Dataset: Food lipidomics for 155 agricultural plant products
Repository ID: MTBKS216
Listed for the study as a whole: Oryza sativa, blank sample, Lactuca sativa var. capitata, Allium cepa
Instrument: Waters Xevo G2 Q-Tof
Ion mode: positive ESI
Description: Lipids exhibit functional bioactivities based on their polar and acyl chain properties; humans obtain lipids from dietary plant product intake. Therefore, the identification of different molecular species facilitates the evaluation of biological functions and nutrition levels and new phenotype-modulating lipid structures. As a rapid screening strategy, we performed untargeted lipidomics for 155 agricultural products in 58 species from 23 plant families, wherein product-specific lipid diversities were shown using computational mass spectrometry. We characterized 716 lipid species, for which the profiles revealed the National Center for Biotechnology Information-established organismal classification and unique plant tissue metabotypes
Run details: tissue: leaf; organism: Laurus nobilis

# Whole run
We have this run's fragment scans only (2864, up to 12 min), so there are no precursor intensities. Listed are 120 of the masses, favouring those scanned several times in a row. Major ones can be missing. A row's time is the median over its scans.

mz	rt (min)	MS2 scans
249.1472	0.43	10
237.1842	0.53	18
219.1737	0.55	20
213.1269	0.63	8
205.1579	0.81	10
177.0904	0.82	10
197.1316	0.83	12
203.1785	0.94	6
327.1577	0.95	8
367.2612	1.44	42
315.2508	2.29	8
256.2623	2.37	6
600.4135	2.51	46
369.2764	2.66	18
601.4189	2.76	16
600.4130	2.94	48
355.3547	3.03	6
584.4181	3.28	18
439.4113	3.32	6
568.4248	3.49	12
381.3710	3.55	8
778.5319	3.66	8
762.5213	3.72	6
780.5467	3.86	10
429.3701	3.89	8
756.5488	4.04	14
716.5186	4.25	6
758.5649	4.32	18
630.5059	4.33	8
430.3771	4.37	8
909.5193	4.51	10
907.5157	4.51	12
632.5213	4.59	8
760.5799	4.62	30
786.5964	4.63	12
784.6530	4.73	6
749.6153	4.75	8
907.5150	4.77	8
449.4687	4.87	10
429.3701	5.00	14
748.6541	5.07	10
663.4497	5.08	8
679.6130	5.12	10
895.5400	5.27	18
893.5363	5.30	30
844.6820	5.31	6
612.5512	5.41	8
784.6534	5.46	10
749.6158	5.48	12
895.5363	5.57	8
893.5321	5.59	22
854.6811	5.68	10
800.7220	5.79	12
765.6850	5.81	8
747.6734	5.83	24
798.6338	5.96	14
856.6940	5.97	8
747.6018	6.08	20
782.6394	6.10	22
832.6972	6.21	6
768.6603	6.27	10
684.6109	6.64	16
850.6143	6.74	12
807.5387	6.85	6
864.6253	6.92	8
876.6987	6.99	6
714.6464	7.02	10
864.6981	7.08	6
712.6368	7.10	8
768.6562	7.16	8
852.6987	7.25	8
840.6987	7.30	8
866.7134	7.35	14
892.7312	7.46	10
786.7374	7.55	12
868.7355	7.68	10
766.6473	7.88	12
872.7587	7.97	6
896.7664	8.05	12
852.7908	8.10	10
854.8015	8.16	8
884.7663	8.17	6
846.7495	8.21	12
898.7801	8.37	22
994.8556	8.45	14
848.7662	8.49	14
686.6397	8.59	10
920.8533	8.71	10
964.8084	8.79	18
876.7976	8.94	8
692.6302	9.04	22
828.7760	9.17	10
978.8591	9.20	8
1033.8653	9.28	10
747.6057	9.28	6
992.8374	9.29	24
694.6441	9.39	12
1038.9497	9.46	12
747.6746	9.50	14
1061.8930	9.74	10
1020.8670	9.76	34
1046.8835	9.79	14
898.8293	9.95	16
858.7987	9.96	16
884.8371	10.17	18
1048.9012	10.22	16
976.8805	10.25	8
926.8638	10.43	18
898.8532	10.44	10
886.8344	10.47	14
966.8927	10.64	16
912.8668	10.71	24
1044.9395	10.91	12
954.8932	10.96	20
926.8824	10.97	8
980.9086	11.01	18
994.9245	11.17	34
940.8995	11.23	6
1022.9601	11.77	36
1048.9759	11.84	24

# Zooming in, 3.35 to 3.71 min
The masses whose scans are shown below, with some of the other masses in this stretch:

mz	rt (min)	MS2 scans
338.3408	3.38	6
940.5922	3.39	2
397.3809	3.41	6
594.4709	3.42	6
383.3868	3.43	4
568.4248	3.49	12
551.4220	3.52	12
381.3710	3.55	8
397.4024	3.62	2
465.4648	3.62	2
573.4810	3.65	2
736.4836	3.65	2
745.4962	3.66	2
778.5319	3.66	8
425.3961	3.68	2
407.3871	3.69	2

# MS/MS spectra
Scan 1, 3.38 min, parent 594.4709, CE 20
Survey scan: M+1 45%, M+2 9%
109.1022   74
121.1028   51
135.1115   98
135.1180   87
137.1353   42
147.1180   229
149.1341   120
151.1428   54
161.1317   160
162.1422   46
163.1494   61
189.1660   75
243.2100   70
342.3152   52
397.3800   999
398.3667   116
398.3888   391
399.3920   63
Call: Formula C35H60O6, ion [M+NH4]+. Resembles Daucosterol (CCC(CCC(C)C1CCC2C3CC=C4CC(OC5OC(CO)C(O)C(O)C5O)CCC4(C)C3CCC12C)C(C)C) but not peak for peak; possibly an isomer. Class: Steroids and steroid derivatives.
Peak formulas, by exact mass:
- 109.1022 C8H13+
- 147.1180 C11H15+
- 161.1317 C12H17+
- 163.1494 C12H19+
- 243.2100 C18H27+
- 397.3800 C29H49+
- 398.3888 C29H50+•

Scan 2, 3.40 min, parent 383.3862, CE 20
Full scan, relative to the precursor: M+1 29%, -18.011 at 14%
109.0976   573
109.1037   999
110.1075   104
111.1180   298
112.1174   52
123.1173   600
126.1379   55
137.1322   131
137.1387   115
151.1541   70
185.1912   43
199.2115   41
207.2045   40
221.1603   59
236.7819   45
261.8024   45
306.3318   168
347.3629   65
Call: Best ion formula, uncertain: C25H51O2+. This scan alone may not settle the call. Much of the strong signal is not assigned to this ion.

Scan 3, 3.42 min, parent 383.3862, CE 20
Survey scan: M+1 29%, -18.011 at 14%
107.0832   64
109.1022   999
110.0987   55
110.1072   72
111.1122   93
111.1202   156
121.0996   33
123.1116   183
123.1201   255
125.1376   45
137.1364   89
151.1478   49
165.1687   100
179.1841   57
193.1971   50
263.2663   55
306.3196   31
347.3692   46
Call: The ion is C25H51O2+. (p = 0.91).
Peak formulas, by exact mass:
- 109.1022 C8H13+
- 151.1478 C11H19+
- 347.3692 C25H47+

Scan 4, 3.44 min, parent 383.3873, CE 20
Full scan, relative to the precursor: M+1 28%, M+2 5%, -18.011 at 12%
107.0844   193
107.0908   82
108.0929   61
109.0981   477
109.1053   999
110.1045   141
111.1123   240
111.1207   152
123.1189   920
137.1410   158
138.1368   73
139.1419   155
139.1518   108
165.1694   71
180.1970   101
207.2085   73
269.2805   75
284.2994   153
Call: Best ion formula, uncertain: C25H51O2+. This scan alone may not settle the call. Much of the strong signal is not assigned to this ion.

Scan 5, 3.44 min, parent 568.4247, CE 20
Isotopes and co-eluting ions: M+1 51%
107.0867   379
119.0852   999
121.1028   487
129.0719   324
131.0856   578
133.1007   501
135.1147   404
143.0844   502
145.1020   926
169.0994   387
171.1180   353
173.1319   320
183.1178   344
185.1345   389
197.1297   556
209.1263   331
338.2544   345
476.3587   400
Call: Small ions: 171.1180 C13H15+, 145.1020 C11H13+, 131.0856 C10H11+, 119.0852 C9H11+, 107.0867 C8H11+.

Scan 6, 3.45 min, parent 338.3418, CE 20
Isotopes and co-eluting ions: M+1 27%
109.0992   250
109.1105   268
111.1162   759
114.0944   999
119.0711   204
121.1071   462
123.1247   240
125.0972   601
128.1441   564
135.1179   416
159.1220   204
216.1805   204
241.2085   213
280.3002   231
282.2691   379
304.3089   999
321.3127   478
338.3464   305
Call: Best ion formula, uncertain: C22H44NO+. This scan alone may not settle the call. Much of the strong signal is not assigned to this ion.

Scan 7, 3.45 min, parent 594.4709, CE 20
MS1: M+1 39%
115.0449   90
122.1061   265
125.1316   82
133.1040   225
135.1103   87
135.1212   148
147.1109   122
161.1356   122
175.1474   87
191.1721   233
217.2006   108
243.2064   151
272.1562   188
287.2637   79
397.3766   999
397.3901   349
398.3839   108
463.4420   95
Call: The ion is C35H64NO6+. This scan alone may not settle the call.

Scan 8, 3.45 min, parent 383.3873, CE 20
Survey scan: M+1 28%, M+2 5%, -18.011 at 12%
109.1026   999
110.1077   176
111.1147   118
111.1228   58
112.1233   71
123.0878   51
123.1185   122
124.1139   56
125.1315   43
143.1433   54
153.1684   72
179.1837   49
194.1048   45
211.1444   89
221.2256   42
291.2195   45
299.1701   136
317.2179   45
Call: Best ion formula, uncertain: C25H51O2+. This scan alone may not settle the call.

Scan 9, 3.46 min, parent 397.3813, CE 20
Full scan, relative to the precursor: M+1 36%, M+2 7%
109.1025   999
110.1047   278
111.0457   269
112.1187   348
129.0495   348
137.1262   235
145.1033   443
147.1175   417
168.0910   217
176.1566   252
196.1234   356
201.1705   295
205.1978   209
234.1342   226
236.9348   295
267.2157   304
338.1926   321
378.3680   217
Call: Best ion formula, uncertain: C29H49+. This scan alone may not settle the call. Much of the strong signal is not assigned to this ion.

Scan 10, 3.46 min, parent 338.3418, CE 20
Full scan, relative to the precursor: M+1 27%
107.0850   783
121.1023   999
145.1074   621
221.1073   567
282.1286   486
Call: Best ion formula, uncertain: C22H44NO+. This scan alone may not settle the call. (p = 0.84).
Peak formulas, by exact mass:
- 107.0850 C8H11+

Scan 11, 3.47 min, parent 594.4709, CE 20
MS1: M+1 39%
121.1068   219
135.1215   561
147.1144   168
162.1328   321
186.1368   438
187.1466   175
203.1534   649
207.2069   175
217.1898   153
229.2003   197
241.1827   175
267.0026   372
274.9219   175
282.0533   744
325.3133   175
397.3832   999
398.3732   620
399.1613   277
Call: [M+NH4]+ of C35H60O6; a weak lead is Daucosterol, CCC(CCC(C)C1CCC2C3CC=C4CC(OC5OC(CO)C(O)C(O)C5O)CCC4(C)C3CCC12C)C(C)C or something close to it.

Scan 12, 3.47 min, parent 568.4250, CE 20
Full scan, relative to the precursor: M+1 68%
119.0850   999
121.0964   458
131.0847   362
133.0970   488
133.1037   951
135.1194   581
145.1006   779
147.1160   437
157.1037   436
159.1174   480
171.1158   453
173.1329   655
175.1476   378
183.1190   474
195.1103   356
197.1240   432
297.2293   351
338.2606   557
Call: Small ions: 173.1329 C13H17+, 159.1174 C12H15+, 119.0850 C9H11+.

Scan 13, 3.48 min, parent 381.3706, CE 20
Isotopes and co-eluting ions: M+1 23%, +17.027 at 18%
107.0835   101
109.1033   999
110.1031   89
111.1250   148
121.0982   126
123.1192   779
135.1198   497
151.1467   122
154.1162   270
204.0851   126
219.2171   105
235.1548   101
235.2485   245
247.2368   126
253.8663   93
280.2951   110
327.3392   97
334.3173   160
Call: Best ion formula, uncertain: C25H49O2+. This scan alone may not settle the call. Much of the strong signal is not assigned to this ion.

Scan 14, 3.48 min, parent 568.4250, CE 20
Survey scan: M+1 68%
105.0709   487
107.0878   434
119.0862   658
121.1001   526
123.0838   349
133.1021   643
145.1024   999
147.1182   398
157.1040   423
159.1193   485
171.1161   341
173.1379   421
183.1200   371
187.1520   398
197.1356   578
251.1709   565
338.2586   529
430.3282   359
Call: Small ions: 145.1024 C11H13+, 119.0862 C9H11+, 105.0709 C8H9+.

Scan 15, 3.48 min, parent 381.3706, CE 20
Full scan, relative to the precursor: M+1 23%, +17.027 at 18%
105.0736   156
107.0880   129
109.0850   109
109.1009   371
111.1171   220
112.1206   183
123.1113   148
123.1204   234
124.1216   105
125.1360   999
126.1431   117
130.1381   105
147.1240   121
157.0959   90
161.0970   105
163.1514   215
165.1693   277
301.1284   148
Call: Best ion formula, uncertain: C25H49O2+. Much of the strong signal is not assigned to this ion.

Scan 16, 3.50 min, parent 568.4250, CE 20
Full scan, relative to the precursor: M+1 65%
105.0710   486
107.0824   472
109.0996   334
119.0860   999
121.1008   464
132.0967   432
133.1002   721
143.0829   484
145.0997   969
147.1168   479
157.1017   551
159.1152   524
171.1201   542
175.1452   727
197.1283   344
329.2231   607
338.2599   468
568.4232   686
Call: Small ions: 157.1017 C12H13+, 147.1168 C11H15+, 119.0860 C9H11+, 105.0710 C8H9+.

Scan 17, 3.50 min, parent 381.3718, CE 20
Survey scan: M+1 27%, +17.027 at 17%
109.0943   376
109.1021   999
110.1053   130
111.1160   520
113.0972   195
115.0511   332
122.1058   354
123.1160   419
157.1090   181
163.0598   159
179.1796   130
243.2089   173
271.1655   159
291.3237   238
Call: Best ion formula, uncertain: C25H49O2+. This scan alone may not settle the call. (p = 0.77).
Peak formulas, by exact mass:
- 109.1021 C8H13+
- 111.1160 C8H15+
- 113.0972 C7H13O+
- 179.1796 C13H23+

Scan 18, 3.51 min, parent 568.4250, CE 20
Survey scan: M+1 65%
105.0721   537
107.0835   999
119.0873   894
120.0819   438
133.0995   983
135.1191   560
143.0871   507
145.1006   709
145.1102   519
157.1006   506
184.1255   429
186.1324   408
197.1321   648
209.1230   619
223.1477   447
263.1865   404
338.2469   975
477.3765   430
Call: Small ions: 145.1006 C11H13+, 120.0819 C8H10N+. Commonly read as 120.0819 (phenylalanine immonium), though other structures fit.

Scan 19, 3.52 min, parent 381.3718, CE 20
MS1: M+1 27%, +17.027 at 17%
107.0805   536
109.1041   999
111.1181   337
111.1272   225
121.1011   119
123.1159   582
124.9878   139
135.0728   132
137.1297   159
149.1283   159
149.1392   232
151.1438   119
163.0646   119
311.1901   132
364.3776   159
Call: Best ion formula, uncertain: C25H49O2+. Much of the strong signal is not assigned to this ion.

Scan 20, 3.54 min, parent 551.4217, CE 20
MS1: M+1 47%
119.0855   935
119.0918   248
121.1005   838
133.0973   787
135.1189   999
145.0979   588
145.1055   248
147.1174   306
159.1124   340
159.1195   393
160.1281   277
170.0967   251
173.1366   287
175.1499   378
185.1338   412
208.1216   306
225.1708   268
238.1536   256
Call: The ion is C40H55O+. Much of the strong signal is not assigned to this ion.

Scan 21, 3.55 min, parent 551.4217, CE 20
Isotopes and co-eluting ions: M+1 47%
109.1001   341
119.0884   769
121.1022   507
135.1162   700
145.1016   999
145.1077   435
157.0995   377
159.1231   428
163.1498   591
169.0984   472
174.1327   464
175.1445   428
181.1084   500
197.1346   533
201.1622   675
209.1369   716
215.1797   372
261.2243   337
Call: The ion is C40H55O+. This scan alone may not settle the call. Much of the strong signal is not assigned to this ion.

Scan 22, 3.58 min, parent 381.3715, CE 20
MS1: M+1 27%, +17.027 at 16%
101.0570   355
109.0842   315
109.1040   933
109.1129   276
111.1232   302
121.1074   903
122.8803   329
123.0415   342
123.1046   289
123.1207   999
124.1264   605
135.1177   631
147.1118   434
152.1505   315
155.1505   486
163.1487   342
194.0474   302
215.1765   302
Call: Best ion formula, uncertain: C25H49O2+. This scan alone may not settle the call. Much of the strong signal is not assigned to this ion.

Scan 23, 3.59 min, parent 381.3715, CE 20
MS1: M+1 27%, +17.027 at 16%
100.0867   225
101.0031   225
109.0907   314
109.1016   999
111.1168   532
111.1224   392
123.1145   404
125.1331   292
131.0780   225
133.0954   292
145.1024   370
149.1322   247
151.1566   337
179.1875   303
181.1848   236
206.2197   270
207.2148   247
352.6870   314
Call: Best ion formula, uncertain: C25H49O2+. This scan alone may not settle the call. Much of the strong signal is not assigned to this ion.

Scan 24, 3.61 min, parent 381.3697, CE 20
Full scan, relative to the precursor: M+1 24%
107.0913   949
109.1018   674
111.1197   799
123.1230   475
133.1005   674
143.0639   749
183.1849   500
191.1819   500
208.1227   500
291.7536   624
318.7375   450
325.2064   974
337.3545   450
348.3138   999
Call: Best ion formula, uncertain: C25H49O2+. This scan alone may not settle the call. Much of the strong signal is not assigned to this ion.

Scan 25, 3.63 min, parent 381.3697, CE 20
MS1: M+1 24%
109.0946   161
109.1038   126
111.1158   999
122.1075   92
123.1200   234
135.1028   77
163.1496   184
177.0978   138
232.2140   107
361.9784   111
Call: Best ion formula, uncertain: C25H49O2+.

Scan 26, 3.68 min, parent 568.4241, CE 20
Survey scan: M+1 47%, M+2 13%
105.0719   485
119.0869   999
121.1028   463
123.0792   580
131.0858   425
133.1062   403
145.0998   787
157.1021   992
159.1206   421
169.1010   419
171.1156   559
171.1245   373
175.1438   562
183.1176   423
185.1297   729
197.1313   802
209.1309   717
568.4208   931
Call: Small ions: 169.1010 C13H13+, 157.1021 C12H13+, 131.0858 C10H11+.

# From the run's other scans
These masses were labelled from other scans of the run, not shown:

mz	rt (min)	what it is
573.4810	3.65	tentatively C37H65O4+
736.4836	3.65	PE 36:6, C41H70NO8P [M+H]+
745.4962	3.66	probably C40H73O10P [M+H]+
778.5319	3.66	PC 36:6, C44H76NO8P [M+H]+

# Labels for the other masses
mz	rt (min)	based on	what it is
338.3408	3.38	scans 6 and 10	tentatively C22H44NO+ (the spectrum may be mixed)
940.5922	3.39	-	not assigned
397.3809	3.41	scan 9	tentatively C29H49+ (the spectrum may be mixed)
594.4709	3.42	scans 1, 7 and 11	tentatively Daucosterol or an isomer, C35H60O6 [M+NH4]+
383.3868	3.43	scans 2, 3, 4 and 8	tentatively C25H51O2+ (the spectrum may be mixed)
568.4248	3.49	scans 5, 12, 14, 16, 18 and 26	not assigned
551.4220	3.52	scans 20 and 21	probably C40H55O+ (the spectrum may be mixed)
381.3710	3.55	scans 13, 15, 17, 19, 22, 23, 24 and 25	tentatively C25H49O2+ (the spectrum may be mixed)
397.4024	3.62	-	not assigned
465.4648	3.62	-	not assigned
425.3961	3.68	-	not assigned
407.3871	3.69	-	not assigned